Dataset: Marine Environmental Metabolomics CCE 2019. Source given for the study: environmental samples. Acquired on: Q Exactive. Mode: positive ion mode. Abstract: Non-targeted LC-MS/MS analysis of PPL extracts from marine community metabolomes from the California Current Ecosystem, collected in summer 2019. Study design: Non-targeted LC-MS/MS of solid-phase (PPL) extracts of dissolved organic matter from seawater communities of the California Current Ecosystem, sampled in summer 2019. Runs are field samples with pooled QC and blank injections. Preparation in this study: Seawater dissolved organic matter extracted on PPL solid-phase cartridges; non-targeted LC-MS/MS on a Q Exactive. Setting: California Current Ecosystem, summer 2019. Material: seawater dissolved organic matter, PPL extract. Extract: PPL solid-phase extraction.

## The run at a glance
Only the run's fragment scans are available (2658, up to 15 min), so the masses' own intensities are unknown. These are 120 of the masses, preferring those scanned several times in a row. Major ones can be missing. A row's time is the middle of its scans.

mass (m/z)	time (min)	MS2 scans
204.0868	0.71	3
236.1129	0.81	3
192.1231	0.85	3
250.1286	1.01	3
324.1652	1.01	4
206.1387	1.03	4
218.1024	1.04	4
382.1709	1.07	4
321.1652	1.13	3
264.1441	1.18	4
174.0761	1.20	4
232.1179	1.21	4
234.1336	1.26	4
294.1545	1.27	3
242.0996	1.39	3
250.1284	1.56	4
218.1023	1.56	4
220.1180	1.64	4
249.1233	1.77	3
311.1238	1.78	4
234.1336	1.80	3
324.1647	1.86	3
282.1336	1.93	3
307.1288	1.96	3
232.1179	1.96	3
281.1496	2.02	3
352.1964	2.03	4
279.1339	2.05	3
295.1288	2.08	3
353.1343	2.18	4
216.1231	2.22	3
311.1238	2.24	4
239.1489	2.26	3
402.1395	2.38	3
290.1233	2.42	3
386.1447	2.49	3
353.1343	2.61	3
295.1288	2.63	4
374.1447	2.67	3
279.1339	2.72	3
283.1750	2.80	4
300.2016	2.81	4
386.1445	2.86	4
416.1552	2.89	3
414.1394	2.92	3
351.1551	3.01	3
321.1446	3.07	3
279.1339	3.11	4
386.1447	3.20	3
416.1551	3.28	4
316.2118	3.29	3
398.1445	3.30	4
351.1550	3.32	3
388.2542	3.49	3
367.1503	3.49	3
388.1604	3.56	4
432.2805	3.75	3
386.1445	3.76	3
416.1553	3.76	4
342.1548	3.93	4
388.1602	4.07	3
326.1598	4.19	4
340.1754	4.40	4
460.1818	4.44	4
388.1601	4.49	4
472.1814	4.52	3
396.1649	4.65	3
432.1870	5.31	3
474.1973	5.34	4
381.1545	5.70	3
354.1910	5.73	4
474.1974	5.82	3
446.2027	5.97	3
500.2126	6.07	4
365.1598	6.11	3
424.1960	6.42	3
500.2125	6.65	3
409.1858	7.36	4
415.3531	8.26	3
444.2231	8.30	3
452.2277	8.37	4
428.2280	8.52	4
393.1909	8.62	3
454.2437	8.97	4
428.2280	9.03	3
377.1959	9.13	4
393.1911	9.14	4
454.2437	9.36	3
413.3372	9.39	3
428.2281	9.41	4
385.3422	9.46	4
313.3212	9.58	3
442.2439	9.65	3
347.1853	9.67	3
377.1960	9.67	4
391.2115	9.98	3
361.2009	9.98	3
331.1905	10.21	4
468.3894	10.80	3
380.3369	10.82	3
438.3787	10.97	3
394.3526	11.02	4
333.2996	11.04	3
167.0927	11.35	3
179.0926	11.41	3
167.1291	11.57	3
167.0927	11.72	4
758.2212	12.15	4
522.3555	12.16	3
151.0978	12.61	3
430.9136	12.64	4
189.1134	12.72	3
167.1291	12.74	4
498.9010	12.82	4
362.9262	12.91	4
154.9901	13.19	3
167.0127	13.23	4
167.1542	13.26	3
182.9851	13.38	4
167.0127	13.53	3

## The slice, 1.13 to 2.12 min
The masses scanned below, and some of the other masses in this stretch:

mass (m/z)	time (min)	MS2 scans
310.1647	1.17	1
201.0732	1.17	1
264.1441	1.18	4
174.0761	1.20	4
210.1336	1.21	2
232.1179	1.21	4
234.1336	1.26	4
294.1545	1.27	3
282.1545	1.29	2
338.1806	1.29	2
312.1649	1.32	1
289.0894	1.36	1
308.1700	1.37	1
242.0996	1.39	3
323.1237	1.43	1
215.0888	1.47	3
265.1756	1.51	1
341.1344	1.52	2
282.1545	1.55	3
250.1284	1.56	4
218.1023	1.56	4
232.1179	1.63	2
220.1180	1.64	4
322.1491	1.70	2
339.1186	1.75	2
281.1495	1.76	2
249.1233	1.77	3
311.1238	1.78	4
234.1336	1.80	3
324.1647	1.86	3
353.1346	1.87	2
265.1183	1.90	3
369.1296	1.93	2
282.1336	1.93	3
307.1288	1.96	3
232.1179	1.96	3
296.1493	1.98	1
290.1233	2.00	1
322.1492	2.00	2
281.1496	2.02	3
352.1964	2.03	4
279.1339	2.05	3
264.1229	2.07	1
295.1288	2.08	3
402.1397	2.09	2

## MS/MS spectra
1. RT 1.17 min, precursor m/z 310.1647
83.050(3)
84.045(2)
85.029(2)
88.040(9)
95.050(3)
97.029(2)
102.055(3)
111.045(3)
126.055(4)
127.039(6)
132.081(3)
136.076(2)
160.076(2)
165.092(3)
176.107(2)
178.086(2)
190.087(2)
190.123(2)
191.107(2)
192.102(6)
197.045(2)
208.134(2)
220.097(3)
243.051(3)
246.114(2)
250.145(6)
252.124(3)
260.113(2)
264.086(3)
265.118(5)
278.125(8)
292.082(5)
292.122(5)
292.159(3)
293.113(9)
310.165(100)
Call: Tentative composition C16H24NO5+.
Peaks: 310.165 = precursor; 252.124 = C13H18NO4+ (C3H6O lost); 250.145 = C14H20NO3+ (C2H4O2 lost); 220.097 = C12H14NO3+ (C4H10O2 lost); 208.134 = C12H18NO2+; 197.045 = C9H9O5+; 192.102 = C11H14NO2+; 191.107 = C12H15O2+; 190.123 = C12H16NO+; 190.087 = C11H12NO2+; 178.086 = C10H12NO2+; 176.107 = C11H14NO+; 165.092 = C10H13O2+; 160.076 = C10H10NO+; 136.076 = C8H10NO+; 132.081 = C9H10N+; 127.039 = C6H7O3+; 126.055 = C6H8NO2+; 111.045 = C6H7O2+; 102.055 = C4H8NO2+; 97.029 = C5H5O2+; 95.050 = C6H7O+; 88.040 = C3H6NO2+; 85.029 = C4H5O2+; 84.045 = C4H6NO+; 83.050 = C5H7O+

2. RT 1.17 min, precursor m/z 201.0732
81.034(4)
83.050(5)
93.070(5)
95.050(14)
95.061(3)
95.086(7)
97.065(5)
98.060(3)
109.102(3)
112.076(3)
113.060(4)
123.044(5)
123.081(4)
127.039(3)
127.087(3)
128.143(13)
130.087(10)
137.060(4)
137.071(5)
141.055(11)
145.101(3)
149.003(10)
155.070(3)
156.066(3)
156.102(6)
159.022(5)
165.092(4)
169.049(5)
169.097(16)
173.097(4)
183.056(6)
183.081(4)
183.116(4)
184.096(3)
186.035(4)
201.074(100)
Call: Tentative composition C7H14NaO5+. A better scan would help confirm this.

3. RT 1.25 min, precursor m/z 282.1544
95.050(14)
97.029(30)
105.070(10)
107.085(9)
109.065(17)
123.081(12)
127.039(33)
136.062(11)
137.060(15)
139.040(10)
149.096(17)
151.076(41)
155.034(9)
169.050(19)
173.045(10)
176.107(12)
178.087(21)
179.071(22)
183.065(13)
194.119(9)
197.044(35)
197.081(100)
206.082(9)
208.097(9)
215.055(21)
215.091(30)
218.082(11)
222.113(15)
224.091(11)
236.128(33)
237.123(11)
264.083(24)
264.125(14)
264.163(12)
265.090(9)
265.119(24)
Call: Tentative composition C11H24NO7+.
Peaks: 215.091 = C10H15O5+; 197.081 = C10H13O4+; 183.065 = C9H11O4+; 179.071 = C10H11O3+; 178.087 = C10H12NO2+; 169.050 = C8H9O4+; 155.034 = C7H7O4+; 151.076 = C9H11O2+; 149.096 = C10H13O+; 139.040 = C7H7O3+; 137.060 = C8H9O2+; 127.039 = C6H7O3+; 123.081 = C8H11O+; 109.065 = C7H9O+; 107.085 = C8H11+; 105.070 = C8H9+; 97.029 = C5H5O2+; 95.050 = C6H7O+

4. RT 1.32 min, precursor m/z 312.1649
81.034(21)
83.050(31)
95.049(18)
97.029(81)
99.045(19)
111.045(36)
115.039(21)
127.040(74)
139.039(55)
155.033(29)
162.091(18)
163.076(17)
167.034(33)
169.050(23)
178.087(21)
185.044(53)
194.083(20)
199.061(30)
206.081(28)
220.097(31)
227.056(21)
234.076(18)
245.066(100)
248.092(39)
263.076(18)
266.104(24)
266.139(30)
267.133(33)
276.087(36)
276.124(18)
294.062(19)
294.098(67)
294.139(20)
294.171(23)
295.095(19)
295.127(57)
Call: The ion is C12H26NO8+. This ion alone may not settle the call.

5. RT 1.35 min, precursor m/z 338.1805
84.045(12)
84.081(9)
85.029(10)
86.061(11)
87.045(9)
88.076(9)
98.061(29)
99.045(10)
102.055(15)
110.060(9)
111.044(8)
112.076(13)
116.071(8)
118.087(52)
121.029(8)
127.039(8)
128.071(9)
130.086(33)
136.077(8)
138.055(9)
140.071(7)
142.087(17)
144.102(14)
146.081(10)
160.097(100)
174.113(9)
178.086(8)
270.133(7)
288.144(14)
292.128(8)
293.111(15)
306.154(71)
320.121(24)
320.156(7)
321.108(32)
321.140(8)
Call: C14H28NO8+; most likely C14H27NO8 as [M+H]+. No structure assigned.
Peaks: 288.144 = C13H22NO6+; 270.133 = C13H20NO5+; 178.086 = C10H12NO2+; 174.113 = C8H16NO3+; 160.097 = C7H14NO3+; 146.081 = C6H12NO3+; 144.102 = C7H14NO2+; 142.087 = C7H12NO2+; 140.071 = C7H10NO2+; 138.055 = C7H8NO2+; 136.077 = C8H10NO+; 130.086 = C6H12NO2+; 128.071 = C6H10NO2+; 127.039 = C6H7O3+; 121.029 = C7H5O2+; 118.087 = C5H12NO2+; 116.071 = C5H10NO2+; 112.076 = C6H10NO+; 111.044 = C6H7O2+; 110.060 = C6H8NO+; 102.055 = C4H8NO2+; 99.045 = C5H7O2+; 98.061 = C5H8NO+; 88.076 = C4H10NO+; 87.045 = C4H7O2+; 86.061 = C4H8NO+; 85.029 = C4H5O2+; 84.081 = C5H10N+; 84.045 = C4H6NO+

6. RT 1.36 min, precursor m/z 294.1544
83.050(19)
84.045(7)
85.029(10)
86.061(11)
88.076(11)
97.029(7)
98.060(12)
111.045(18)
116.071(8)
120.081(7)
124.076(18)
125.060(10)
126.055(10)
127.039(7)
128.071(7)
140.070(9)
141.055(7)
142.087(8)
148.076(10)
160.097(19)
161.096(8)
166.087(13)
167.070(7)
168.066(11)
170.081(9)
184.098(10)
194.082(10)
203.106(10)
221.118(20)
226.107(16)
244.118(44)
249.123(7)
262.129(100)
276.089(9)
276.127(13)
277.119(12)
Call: C12H24NO7+; most likely C12H23NO7 as [M+H]+. No structure assigned.
Peaks: 262.129 = C11H20NO6+ (CH4O lost); 244.118 = C11H18NO5+; 194.082 = C10H12NO3+; 184.098 = C9H14NO3+; 167.070 = C9H11O3+; 166.087 = C9H12NO2+; 161.096 = C11H13O+; 160.097 = C7H14NO3+; 148.076 = C9H10NO+; 142.087 = C7H12NO2+; 141.055 = C7H9O3+; 140.070 = C7H10NO2+; 128.071 = C6H10NO2+; 127.039 = C6H7O3+; 126.055 = C6H8NO2+; 125.060 = C7H9O2+; 124.076 = C7H10NO+; 120.081 = C8H10N+; 116.071 = C5H10NO2+; 111.045 = C6H7O2+; 98.060 = C5H8NO+; 97.029 = C5H5O2+; 88.076 = C4H10NO+; 86.061 = C4H8NO+; 85.029 = C4H5O2+; 84.045 = C4H6NO+; 83.050 = C5H7O+

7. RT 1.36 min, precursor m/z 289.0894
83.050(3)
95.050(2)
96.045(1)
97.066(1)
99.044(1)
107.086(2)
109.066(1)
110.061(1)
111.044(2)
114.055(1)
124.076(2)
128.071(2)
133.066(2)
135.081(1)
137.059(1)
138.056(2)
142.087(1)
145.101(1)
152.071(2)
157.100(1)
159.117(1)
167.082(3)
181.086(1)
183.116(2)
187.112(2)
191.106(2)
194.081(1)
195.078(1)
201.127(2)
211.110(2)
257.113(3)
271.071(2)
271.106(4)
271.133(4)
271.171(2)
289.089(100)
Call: The ion is C10H18NaO8+. This ion alone may not settle the call.

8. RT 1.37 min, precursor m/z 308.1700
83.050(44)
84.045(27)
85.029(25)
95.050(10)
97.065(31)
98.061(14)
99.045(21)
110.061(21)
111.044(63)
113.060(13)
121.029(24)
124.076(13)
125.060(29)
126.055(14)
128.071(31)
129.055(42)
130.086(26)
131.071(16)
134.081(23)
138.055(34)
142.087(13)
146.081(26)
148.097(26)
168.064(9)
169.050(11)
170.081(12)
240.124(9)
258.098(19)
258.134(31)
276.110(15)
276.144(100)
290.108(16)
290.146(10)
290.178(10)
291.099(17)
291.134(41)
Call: C13H26NO7+; most likely C13H25NO7 as [M+H]+. No structure assigned. A better scan would help confirm this.
Peaks: 276.144 = C12H22NO6+ (CH4O lost); 258.134 = C12H20NO5+; 240.124 = C12H18NO4+; 169.050 = C8H9O4+; 148.097 = C6H14NO3+; 146.081 = C6H12NO3+; 142.087 = C7H12NO2+; 138.055 = C7H8NO2+; 134.081 = C5H12NO3+; 131.071 = C6H11O3+; 130.086 = C6H12NO2+; 129.055 = C6H9O3+; 128.071 = C6H10NO2+; 126.055 = C6H8NO2+; 125.060 = C7H9O2+; 124.076 = C7H10NO+; 121.029 = C7H5O2+; 113.060 = C6H9O2+; 111.044 = C6H7O2+; 110.061 = C6H8NO+; 99.045 = C5H7O2+; 98.061 = C5H8NO+; 97.065 = C6H9O+; 95.050 = C6H7O+; 85.029 = C4H5O2+; 84.045 = C4H6NO+; 83.050 = C5H7O+

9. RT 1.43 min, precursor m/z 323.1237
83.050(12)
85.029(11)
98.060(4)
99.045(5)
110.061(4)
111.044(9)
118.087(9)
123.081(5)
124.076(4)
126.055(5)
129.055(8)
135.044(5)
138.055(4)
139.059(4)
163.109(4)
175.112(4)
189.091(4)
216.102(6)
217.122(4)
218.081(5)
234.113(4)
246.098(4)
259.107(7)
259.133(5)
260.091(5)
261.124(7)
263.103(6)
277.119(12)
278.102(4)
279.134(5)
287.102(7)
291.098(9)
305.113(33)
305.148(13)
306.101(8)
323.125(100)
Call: The ion is C15H19N2O6+.
Peaks: 323.125 = precursor; 291.098 = C14H15N2O5+ (CH4O lost); 279.134 = C14H19N2O4+ (CO2 lost); 278.102 = C14H16NO5+ (CH3NO lost); 277.119 = C14H17N2O4+ (CH2O2 lost); 263.103 = C13H15N2O4+ (C2H4O2 lost); 261.124 = C14H17N2O3+ (CH2O3 lost); 246.098 = C10H16NO6+ (C5H3N lost); 234.113 = C13H16NO3+ (C2H3NO3 lost); 218.081 = C12H12NO3+; 217.122 = C14H17O2+; 216.102 = C13H14NO2+; 189.091 = C12H13O2+; 175.112 = C12H15O+; 138.055 = C7H8NO2+; 135.044 = C8H7O2+; 129.055 = C6H9O3+; 126.055 = C6H8NO2+; 124.076 = C7H10NO+; 123.081 = C8H11O+; 118.087 = C5H12NO2+; 111.044 = C6H7O2+; 110.061 = C6H8NO+; 99.045 = C5H7O2+; 98.060 = C5H8NO+; 85.029 = C4H5O2+; 83.050 = C5H7O+

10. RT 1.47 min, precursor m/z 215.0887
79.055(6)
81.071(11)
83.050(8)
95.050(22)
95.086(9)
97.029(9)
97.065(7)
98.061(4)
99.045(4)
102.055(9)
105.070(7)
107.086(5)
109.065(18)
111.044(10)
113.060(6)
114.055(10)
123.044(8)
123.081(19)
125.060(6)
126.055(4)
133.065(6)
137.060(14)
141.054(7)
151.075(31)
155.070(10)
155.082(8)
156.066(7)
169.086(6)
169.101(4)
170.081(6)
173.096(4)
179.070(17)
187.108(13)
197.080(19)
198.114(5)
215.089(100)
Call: Small ions: 170.081 C8H12NO3+, 156.066 C7H10NO3+, 105.070 C8H9+, 79.055 C6H7+.

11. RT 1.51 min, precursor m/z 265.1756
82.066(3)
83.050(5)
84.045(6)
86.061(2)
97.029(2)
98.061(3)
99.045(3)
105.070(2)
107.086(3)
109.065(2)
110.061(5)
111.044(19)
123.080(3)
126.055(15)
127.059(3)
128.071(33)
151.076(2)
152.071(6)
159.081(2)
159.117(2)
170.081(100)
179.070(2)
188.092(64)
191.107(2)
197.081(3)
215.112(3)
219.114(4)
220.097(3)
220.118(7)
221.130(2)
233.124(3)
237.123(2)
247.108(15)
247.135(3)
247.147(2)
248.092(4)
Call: C11H25N2O5+; most likely C11H21NO5 as [M+NH4]+. No structure assigned.
Peaks: 220.118 = C9H18NO5+ (C2H7N lost); 188.092 = C8H14NO4+; 170.081 = C8H12NO3+; 152.071 = C8H10NO2+; 128.071 = C6H10NO2+; 126.055 = C6H8NO2+; 111.044 = C6H7O2+; 110.061 = C6H8NO+; 84.045 = C4H6NO+; 83.050 = C5H7O+

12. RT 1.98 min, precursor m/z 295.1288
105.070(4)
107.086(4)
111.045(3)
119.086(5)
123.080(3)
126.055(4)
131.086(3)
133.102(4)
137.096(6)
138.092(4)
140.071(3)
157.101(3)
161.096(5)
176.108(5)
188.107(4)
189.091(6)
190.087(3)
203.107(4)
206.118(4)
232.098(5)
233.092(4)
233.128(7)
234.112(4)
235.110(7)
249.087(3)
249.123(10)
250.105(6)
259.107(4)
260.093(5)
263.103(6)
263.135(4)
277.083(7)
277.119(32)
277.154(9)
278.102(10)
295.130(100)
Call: The ion is C14H19N2O5+.
Peaks: 295.130 = precursor; 277.119 = C14H17N2O4+ (H2O lost); 263.103 = C13H15N2O4+ (CH4O lost); 260.093 = C14H14NO4+ (H2O + NH3 lost); 249.087 = C12H13N2O4+ (C2H6O lost); 234.112 = C13H16NO3+ (CH3NO2 lost); 233.128 = C13H17N2O2+ (CH2O3 lost); 233.092 = C12H13N2O3+ (C2H6O2 lost); 232.098 = C13H14NO3+ (CH5NO2 lost); 206.118 = C12H16NO2+ (C2H3NO3 lost); 203.107 = C13H15O2+ (CH4N2O3 lost); 190.087 = C11H12NO2+; 189.091 = C12H13O2+; 188.107 = C12H14NO+; 176.108 = C11H14NO+; 161.096 = C11H13O+; 157.101 = C12H13+; 140.071 = C7H10NO2+; 138.092 = C8H12NO+; 137.096 = C9H13O+; 133.102 = C10H13+; 131.086 = C10H11+; 126.055 = C6H8NO2+; 123.080 = C8H11O+; 119.086 = C9H11+; 111.045 = C6H7O2+; 107.086 = C8H11+; 105.070 = C8H9+

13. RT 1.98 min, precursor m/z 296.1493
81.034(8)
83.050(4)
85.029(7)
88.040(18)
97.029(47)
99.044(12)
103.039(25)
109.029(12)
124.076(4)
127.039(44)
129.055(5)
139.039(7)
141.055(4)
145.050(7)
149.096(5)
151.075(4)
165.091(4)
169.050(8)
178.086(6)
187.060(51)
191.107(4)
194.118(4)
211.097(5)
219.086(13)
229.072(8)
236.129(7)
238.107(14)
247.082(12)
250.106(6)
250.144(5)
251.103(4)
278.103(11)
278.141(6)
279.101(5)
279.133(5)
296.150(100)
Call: The ion is C15H22NO5+.
Peaks: 296.150 = precursor; 250.144 = C14H20NO3+ (CH2O2 lost); 238.107 = C12H16NO4+ (C3H6O lost); 236.129 = C13H18NO3+ (C2H4O2 lost); 211.097 = C11H15O4+ (C4H7NO lost); 194.118 = C11H16NO2+; 191.107 = C12H15O2+; 187.060 = C8H11O5+; 178.086 = C10H12NO2+; 169.050 = C8H9O4+; 165.091 = C10H13O2+; 151.075 = C9H11O2+; 149.096 = C10H13O+; 145.050 = C6H9O4+; 141.055 = C7H9O3+; 139.039 = C7H7O3+; 129.055 = C6H9O3+; 127.039 = C6H7O3+; 124.076 = C7H10NO+; 109.029 = C6H5O2+; 103.039 = C4H7O3+; 99.044 = C5H7O2+; 97.029 = C5H5O2+; 88.040 = C3H6NO2+; 85.029 = C4H5O2+; 83.050 = C5H7O+; 81.034 = C5H5O+

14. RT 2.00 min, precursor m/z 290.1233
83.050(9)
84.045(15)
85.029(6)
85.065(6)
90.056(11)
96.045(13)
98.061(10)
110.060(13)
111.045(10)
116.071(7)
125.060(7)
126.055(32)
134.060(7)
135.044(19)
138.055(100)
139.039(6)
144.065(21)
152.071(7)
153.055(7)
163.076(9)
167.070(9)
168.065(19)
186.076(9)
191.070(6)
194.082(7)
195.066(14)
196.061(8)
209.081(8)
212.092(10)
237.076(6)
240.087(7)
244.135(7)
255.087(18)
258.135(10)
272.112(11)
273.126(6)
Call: The ion is C12H20NO7+.
Peaks: 255.087 = C12H15O6+ (H2O + NH3 lost); 240.087 = C11H14NO5+; 237.076 = C12H13O5+ (2 H2O + NH3 lost); 212.092 = C10H14NO4+ (C2H6O3 lost); 209.081 = C11H13O4+; 196.061 = C9H10NO4+; 195.066 = C10H11O4+; 194.082 = C10H12NO3+; 191.070 = C11H11O3+; 186.076 = C8H12NO4+; 168.065 = C8H10NO3+; 167.070 = C9H11O3+; 163.076 = C10H11O2+; 153.055 = C8H9O3+; 152.071 = C8H10NO2+; 144.065 = C6H10NO3+; 139.039 = C7H7O3+; 138.055 = C7H8NO2+; 135.044 = C8H7O2+; 134.060 = C8H8NO+; 126.055 = C6H8NO2+; 125.060 = C7H9O2+; 116.071 = C5H10NO2+; 111.045 = C6H7O2+; 110.060 = C6H8NO+; 98.061 = C5H8NO+; 96.045 = C5H6NO+; 90.056 = C3H8NO2+; 85.065 = C5H9O+; 85.029 = C4H5O2+; 84.045 = C4H6NO+; 83.050 = C5H7O+

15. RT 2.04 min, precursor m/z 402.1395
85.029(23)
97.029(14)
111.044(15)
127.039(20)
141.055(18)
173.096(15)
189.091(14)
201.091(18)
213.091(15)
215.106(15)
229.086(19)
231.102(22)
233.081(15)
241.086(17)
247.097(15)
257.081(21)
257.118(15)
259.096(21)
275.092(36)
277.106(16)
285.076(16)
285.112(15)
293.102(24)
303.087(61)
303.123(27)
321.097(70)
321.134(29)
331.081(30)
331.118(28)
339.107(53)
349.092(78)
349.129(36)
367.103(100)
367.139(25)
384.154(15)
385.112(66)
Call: C17H24NO10+; most likely C17H20O10 as [M+NH4]+. No structure assigned.
Peaks: 367.103 = C17H19O9+ (H2O + NH3 lost); 349.092 = C17H17O8+ (2 H2O + NH3 lost); 321.097 = C16H17O7+; 303.087 = C16H15O6+; 293.102 = C15H17O6+; 275.092 = C15H15O5+; 259.096 = C15H15O4+; 257.118 = C16H17O3+; 257.081 = C15H13O4+; 247.097 = C14H15O4+; 241.086 = C15H13O3+; 233.081 = C13H13O4+; 231.102 = C14H15O3+; 229.086 = C14H13O3+; 213.091 = C14H13O2+; 201.091 = C13H13O2+; 189.091 = C12H13O2+; 173.096 = C12H13O+; 141.055 = C7H9O3+; 127.039 = C6H7O3+; 111.044 = C6H7O2+; 97.029 = C5H5O2+; 85.029 = C4H5O2+

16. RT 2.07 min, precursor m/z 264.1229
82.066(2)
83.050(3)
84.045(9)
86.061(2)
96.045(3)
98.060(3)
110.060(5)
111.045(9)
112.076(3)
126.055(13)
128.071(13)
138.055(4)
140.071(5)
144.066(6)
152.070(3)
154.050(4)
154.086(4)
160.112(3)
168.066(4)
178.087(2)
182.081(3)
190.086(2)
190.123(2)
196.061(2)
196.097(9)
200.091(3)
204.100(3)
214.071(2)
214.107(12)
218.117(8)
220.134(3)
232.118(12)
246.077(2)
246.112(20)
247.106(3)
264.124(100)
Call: The ion is C14H18NO4+.
Peaks: 264.124 = precursor; 246.112 = C14H16NO3+ (H2O lost); 220.134 = C13H18NO2+ (CO2 lost); 218.117 = C13H16NO2+ (CH2O2 lost); 214.107 = C10H16NO4+ (C4H2 lost); 196.097 = C10H14NO3+ (C4H4O lost); 196.061 = C9H10NO4+ (C5H8 lost); 190.123 = C12H16NO+ (C2H2O3 lost); 190.086 = C11H12NO2+ (C3H6O2 lost); 182.081 = C9H12NO3+ (C5H6O lost); 178.087 = C10H12NO2+ (C4H6O2 lost); 168.066 = C8H10NO3+ (C6H8O lost); 160.112 = C11H14N+; 154.086 = C8H12NO2+; 154.050 = C7H8NO3+; 152.070 = C8H10NO2+; 144.066 = C6H10NO3+; 140.071 = C7H10NO2+; 138.055 = C7H8NO2+; 128.071 = C6H10NO2+; 126.055 = C6H8NO2+; 112.076 = C6H10NO+; 111.045 = C6H7O2+; 110.060 = C6H8NO+; 98.060 = C5H8NO+; 96.045 = C5H6NO+; 86.061 = C4H8NO+; 84.045 = C4H6NO+; 83.050 = C5H7O+; 82.066 = C5H8N+

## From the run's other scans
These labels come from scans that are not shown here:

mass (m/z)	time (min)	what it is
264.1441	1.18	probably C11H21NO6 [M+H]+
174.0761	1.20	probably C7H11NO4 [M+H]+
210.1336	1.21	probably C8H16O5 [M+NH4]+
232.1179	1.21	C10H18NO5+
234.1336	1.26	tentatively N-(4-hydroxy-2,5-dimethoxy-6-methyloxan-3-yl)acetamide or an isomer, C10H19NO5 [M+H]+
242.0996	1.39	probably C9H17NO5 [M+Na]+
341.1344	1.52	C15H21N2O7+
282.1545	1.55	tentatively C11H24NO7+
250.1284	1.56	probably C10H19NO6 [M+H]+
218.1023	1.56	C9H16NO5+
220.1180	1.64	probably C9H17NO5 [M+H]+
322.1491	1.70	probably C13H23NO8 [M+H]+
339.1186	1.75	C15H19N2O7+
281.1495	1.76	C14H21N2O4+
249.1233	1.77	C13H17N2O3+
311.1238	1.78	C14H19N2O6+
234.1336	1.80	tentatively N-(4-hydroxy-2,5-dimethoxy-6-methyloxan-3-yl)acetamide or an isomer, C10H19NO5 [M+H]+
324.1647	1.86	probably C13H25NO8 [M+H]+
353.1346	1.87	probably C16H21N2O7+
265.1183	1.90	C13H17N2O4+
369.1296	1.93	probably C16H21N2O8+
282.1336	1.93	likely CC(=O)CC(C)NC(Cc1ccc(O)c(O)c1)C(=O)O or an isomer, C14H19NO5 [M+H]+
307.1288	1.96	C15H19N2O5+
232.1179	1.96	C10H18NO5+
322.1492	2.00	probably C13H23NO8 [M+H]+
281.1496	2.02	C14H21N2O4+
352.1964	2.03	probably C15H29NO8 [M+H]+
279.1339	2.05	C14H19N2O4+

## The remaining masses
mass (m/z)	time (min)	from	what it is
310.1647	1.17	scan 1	tentatively C16H24NO5+
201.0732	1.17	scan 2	tentatively C7H14NaO5+
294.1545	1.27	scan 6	probably C12H23NO7 [M+H]+
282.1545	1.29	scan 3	tentatively C11H24NO7+
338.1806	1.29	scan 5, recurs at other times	probably C14H27NO8 [M+H]+ (perhaps background, or a peak's tail)
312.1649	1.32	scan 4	probably C12H26NO8+
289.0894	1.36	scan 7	probably C10H18NaO8+
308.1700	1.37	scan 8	probably C13H25NO7 [M+H]+
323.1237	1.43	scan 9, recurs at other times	C15H19N2O6+ (perhaps background, or a peak's tail)
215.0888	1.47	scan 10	not assigned
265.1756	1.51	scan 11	probably C11H21NO5 [M+NH4]+
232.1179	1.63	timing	probably [M+H-H2O]+ of the molecule that gives 250.1284 (C10H19NO6)
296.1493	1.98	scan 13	C15H22NO5+
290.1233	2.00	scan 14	C12H20NO7+
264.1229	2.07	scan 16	C14H18NO4+
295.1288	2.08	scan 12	C14H19N2O5+
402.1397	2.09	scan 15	probably C17H20O10 [M+NH4]+

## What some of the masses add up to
- At 1.56 min, 2 masses probably come from one molecule, C10H19NO6: 250.1284 [M+H]+ and 232.1179 [M+H-H2O]+.